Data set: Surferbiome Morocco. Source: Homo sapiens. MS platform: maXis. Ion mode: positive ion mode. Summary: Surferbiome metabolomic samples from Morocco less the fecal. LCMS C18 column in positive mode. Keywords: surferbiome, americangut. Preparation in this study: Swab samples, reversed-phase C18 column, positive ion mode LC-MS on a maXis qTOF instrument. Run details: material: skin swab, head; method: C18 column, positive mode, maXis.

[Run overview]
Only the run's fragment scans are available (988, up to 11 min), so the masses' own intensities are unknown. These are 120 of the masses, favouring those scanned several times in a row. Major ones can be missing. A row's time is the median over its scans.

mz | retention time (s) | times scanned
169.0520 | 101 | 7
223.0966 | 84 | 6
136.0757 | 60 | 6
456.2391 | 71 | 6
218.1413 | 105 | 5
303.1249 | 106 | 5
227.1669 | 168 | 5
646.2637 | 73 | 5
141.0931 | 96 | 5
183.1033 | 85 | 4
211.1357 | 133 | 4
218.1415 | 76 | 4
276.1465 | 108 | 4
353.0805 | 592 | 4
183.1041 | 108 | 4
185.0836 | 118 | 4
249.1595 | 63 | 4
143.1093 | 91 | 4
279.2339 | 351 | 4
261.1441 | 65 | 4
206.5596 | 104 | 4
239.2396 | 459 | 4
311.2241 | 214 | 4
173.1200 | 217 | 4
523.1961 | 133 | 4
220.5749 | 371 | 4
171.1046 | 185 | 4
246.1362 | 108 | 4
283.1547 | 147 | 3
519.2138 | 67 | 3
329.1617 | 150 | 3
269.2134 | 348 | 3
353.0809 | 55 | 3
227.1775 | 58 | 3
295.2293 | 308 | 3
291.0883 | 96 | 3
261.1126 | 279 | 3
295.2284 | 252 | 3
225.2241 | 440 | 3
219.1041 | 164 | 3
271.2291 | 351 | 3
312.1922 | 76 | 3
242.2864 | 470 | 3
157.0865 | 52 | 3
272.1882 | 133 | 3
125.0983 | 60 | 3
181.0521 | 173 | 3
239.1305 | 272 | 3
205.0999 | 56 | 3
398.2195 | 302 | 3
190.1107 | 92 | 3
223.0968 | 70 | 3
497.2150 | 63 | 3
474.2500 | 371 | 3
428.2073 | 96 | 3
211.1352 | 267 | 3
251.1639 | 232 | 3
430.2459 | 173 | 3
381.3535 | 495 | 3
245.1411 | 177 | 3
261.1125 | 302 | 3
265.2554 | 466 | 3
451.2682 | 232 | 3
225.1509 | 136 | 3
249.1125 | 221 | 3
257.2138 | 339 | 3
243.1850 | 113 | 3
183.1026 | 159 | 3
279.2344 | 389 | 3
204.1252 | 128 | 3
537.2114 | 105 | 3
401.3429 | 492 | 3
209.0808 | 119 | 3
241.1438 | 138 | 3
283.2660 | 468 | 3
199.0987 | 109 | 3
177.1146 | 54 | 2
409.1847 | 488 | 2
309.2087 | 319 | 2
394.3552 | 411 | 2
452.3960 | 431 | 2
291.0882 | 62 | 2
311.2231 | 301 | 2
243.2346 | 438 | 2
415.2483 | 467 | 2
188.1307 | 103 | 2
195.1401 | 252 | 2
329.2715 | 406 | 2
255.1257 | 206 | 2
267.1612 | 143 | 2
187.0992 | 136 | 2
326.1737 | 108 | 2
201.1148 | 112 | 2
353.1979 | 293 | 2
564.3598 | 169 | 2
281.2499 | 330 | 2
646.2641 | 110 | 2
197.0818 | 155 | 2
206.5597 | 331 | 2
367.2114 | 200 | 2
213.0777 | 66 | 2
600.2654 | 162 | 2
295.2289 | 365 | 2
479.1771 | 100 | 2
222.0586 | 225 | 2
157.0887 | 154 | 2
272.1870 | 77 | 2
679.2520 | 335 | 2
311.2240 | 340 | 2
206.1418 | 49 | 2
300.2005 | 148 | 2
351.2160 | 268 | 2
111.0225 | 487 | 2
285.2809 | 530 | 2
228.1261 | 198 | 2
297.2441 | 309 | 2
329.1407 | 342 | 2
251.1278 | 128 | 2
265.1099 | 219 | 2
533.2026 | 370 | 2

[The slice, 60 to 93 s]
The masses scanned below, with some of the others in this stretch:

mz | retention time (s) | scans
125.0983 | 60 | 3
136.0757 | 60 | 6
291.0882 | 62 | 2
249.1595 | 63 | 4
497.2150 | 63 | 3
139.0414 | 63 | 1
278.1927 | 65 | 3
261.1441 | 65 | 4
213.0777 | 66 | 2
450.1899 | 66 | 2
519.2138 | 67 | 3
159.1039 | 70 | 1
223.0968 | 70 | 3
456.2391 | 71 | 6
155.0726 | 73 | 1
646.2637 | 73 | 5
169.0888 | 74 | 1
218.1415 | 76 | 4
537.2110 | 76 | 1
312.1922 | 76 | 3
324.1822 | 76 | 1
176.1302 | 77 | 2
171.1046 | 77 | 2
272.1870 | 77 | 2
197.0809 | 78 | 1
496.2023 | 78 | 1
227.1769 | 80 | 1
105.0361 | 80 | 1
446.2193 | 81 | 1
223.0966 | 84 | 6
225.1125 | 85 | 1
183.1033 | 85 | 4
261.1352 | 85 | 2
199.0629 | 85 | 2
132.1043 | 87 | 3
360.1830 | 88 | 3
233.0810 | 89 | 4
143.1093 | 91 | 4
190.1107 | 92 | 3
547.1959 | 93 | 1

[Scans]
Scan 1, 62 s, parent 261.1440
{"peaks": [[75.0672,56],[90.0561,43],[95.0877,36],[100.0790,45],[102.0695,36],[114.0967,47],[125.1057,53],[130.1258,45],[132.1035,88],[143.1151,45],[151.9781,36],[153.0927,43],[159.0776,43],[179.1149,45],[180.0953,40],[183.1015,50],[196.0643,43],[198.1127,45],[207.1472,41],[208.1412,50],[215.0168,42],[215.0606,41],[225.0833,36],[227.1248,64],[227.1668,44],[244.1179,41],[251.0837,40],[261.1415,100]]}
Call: Mass differences fit NH3 to 244.1179. By mass alone: 95.0877 C7H11+, 90.0561 C3H8NO2+. Formula: undetermined. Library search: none.

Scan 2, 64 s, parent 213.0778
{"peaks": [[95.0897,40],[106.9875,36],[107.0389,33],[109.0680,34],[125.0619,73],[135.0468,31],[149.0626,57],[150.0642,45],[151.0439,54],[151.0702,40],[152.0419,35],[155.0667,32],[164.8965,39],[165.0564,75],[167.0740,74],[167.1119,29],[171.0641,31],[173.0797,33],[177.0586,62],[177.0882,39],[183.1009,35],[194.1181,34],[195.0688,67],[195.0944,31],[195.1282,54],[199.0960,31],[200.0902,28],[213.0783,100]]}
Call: Mass differences fit H2O to 195.0688, CH2O2 + H2O to 149.0626. Fragment formulas: 195.0688 C10H11O4+, 165.0564 C9H9O3+, 125.0619 C7H9O2+. Ion formula probably C10H13O5+. Much of the strong signal is not assigned to this ion.

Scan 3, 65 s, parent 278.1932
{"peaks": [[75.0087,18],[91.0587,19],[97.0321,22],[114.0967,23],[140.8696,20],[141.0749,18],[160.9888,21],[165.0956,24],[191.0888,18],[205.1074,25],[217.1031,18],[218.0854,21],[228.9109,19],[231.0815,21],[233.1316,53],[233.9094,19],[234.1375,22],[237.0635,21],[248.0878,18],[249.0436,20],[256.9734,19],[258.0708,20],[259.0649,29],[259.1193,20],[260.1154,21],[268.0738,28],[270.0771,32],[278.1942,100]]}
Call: Ion formula probably C20H24N+. A better scan would help confirm this. Much of the strong signal is not assigned to this ion.

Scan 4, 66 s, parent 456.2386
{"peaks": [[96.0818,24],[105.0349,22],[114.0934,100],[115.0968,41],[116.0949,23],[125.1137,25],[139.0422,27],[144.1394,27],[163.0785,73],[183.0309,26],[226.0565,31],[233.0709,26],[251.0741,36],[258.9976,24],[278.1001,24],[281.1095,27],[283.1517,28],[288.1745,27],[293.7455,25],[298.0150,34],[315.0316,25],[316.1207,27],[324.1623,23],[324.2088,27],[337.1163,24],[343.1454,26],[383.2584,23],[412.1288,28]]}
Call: Formula: undetermined. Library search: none.

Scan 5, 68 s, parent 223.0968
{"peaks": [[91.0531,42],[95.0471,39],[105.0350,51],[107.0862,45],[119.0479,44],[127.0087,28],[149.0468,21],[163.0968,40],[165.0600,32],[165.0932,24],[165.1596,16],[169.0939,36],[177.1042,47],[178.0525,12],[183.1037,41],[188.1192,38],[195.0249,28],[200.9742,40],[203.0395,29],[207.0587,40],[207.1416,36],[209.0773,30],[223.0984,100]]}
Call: Mass differences fit C5H8O4 to 91.0531. Ion formula probably C12H15O4+. A better scan would help confirm this. Much of the strong signal is not assigned to this ion.

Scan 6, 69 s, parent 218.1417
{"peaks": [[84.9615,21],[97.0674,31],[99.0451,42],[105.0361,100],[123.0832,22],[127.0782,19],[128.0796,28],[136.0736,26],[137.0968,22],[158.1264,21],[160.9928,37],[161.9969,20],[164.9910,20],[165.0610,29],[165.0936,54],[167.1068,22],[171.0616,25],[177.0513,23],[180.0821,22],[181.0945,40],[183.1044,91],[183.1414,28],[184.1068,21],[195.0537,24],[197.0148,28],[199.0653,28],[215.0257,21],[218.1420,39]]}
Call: Mass differences fit H2O + NH3 to 183.1044, C3H9NO2 to 127.0782. Assigned ions: 183.1044 C10H15O3+, 165.0936 C10H13O2+, 123.0832 C8H11O+, 99.0451 C5H7O2+. Ion formula probably C10H20NO4+. Much of the strong signal is not assigned to this ion.

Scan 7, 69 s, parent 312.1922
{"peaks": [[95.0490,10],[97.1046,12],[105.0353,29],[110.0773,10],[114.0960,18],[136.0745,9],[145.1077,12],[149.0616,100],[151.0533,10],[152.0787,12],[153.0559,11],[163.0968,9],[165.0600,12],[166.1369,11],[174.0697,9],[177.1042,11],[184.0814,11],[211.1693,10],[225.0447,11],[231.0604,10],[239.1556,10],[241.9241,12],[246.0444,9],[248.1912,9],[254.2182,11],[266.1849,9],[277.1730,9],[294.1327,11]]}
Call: Ranked ion formulas (unconfirmed): C15H26N3O4+, score 0.30. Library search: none.

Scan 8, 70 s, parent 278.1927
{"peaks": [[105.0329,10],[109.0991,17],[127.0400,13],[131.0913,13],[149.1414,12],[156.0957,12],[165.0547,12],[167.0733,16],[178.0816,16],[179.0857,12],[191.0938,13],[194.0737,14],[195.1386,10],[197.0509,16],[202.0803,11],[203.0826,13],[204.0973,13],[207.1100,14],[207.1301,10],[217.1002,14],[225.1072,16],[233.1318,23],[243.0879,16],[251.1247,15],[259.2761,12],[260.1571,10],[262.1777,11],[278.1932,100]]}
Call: Ion formula probably C20H24N+. Much of the strong signal is not assigned to this ion.

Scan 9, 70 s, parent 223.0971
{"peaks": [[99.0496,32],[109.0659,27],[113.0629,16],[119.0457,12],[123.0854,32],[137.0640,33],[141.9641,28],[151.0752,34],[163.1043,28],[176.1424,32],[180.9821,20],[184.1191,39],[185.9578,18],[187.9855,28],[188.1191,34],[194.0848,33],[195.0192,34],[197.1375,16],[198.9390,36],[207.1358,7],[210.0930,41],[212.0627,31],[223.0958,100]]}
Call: Ion formula probably C12H15O4+. A better scan would help confirm this. Much of the strong signal is not assigned to this ion.

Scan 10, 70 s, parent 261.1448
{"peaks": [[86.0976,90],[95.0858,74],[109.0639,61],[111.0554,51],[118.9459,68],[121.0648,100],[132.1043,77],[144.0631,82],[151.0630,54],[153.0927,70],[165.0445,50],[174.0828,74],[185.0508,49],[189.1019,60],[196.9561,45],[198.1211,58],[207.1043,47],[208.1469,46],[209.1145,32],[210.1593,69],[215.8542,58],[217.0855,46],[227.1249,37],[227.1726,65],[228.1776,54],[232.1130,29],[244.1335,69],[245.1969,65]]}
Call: By mass alone: 132.1043 C6H14NO2+, 86.0976 C5H12N+. Formula: undetermined. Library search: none.

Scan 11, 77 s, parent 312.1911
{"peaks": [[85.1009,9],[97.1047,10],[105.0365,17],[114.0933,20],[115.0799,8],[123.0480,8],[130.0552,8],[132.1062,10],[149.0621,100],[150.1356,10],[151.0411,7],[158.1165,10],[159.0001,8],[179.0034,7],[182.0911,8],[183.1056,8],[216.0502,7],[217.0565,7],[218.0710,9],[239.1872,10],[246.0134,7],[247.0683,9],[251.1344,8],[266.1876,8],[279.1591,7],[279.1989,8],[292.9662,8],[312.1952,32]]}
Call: Mass differences fit C6H10O5 to 150.1356. By mass alone: 85.1009 C6H13+. Formula: undetermined. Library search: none.

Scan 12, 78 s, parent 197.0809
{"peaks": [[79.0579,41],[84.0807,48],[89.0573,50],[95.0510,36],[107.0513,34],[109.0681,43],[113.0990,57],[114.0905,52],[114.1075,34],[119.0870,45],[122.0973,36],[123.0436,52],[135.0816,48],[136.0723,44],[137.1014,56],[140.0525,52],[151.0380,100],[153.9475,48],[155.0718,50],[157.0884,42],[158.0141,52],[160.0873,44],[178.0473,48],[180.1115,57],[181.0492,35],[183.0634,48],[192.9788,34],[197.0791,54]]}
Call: Mass differences fit C2H2O to 155.0718, C2H6O to 151.0380. By mass alone: 119.0870 C9H11+. Formula: undetermined. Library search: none.

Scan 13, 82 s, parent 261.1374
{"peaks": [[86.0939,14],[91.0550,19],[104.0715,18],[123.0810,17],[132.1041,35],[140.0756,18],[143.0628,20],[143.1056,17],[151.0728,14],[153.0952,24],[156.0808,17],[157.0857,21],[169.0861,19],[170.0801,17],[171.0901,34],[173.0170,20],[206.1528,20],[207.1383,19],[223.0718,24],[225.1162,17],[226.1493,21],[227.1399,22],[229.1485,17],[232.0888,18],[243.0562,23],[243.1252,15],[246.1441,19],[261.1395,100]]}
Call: Mass differences fit 2 H2O to 225.1162. By mass alone: 104.0715 C4H10NO2+. Formula: undetermined. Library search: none.

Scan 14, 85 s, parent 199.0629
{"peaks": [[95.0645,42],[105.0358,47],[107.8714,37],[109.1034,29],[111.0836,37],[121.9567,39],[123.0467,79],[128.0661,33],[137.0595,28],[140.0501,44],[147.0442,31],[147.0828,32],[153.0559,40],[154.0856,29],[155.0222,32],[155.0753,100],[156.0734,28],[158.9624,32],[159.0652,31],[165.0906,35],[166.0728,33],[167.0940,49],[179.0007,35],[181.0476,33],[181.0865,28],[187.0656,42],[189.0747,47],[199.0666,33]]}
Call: Mass differences fit CH2O2 to 153.0559. Peaks explained: 123.0467 C7H7O2+, 105.0358 C7H5O+. Ion formula probably C9H11O5+. Much of the strong signal is not assigned to this ion.

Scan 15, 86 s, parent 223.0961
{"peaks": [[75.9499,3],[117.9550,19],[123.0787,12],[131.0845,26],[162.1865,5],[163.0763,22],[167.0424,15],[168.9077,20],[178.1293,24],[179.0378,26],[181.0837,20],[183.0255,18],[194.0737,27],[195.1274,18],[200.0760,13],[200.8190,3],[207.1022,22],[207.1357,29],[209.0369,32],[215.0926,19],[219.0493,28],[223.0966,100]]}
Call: Mass differences fit C2H4O2 to 163.0763. Ion formula probably C12H15O4+. A better scan would help confirm this. Much of the strong signal is not assigned to this ion.

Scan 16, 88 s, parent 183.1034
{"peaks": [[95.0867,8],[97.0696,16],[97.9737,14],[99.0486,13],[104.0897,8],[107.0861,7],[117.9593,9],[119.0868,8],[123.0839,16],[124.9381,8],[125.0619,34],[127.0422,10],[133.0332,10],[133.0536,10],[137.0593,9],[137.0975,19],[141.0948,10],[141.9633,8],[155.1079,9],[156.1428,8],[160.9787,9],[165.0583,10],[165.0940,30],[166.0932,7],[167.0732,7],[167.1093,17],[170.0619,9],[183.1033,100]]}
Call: Mass differences fit H2O to 165.0940, CO to 155.1079, CH2O2 to 137.0975, CH2O2 + H2O to 119.0868. Composition C10H15O3+; not identified further.

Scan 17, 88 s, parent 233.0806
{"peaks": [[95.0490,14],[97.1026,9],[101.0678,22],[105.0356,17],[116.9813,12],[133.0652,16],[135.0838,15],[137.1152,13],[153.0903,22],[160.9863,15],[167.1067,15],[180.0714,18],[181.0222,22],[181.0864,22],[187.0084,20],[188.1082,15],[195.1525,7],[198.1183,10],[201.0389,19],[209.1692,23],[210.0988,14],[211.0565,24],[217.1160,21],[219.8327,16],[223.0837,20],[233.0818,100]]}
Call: Ion formula probably C11H14NaO4+. This ion alone may not settle the call. Much of the strong signal is not assigned to this ion.

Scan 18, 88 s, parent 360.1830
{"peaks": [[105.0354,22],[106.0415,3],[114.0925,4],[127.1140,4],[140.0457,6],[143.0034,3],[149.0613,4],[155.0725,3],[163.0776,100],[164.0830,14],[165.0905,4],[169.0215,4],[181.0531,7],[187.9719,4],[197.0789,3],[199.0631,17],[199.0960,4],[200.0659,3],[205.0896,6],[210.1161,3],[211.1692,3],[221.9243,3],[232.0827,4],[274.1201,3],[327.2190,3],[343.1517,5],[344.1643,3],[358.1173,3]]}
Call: Ion formula probably C20H26NO5+. Confidence 0.54.

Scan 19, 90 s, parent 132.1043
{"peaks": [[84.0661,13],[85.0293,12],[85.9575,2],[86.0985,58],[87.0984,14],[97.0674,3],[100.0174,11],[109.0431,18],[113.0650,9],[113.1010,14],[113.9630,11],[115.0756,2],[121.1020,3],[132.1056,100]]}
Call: Mass differences fit CH2O2 to 86.0985. By mass alone: 86.0985 C5H12N+. Formula: undetermined. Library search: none.

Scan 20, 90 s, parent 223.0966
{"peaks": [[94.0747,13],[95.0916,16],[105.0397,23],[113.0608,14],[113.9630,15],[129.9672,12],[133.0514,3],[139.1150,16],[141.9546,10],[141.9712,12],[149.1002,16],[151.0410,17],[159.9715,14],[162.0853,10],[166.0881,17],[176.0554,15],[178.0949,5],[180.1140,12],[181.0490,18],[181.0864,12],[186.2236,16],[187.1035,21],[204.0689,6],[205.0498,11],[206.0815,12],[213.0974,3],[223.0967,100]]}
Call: Mass differences fit C2H2O to 181.0864, C3H6 to 181.0490. Ion formula probably C12H15O4+. A better scan would help confirm this. Much of the strong signal is not assigned to this ion.

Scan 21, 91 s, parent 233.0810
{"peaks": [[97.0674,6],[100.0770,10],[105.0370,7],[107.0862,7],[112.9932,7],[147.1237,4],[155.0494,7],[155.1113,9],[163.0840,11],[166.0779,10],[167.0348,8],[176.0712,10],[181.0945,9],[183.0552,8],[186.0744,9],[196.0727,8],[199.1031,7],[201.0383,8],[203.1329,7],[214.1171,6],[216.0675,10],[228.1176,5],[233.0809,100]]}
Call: Ion formula probably C11H14NaO4+.

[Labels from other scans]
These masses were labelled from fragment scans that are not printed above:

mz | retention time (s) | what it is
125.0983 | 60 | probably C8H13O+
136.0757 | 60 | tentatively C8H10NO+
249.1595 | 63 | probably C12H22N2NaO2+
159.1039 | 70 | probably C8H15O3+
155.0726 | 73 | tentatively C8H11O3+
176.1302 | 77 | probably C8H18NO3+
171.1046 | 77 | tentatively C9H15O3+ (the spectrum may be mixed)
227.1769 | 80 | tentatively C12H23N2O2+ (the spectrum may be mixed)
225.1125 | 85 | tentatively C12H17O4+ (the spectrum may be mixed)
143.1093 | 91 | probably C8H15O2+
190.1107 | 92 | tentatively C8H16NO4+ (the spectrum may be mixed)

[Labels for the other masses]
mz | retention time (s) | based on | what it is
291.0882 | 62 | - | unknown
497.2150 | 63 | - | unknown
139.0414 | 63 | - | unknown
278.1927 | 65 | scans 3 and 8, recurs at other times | tentatively C20H24N+ (the spectrum may be mixed) (perhaps background, or a peak's tail)
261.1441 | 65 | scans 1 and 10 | unknown
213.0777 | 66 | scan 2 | tentatively C10H13O5+ (the spectrum may be mixed)
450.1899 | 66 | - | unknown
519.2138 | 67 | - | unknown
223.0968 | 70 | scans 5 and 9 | tentatively C12H15O4+ (the spectrum may be mixed)
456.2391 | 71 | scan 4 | unknown
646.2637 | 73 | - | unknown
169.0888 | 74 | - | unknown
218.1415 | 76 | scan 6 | tentatively C10H20NO4+ (the spectrum may be mixed)
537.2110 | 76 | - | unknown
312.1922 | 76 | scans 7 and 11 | unknown
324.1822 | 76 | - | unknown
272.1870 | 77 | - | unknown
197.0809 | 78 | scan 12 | unknown
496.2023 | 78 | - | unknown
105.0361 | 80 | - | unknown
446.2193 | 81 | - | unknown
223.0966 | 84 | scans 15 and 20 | tentatively C12H15O4+ (the spectrum may be mixed)
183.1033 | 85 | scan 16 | probably C10H15O3+
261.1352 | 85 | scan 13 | unknown
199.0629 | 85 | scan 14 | tentatively C9H11O5+ (the spectrum may be mixed)
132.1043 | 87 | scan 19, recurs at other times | unknown (perhaps background, or a peak's tail)
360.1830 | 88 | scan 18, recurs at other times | tentatively C20H26NO5+ (perhaps background, or a peak's tail)
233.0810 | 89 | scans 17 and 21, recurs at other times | tentatively C11H14NaO4+ (the spectrum may be mixed) (perhaps background, or a peak's tail)
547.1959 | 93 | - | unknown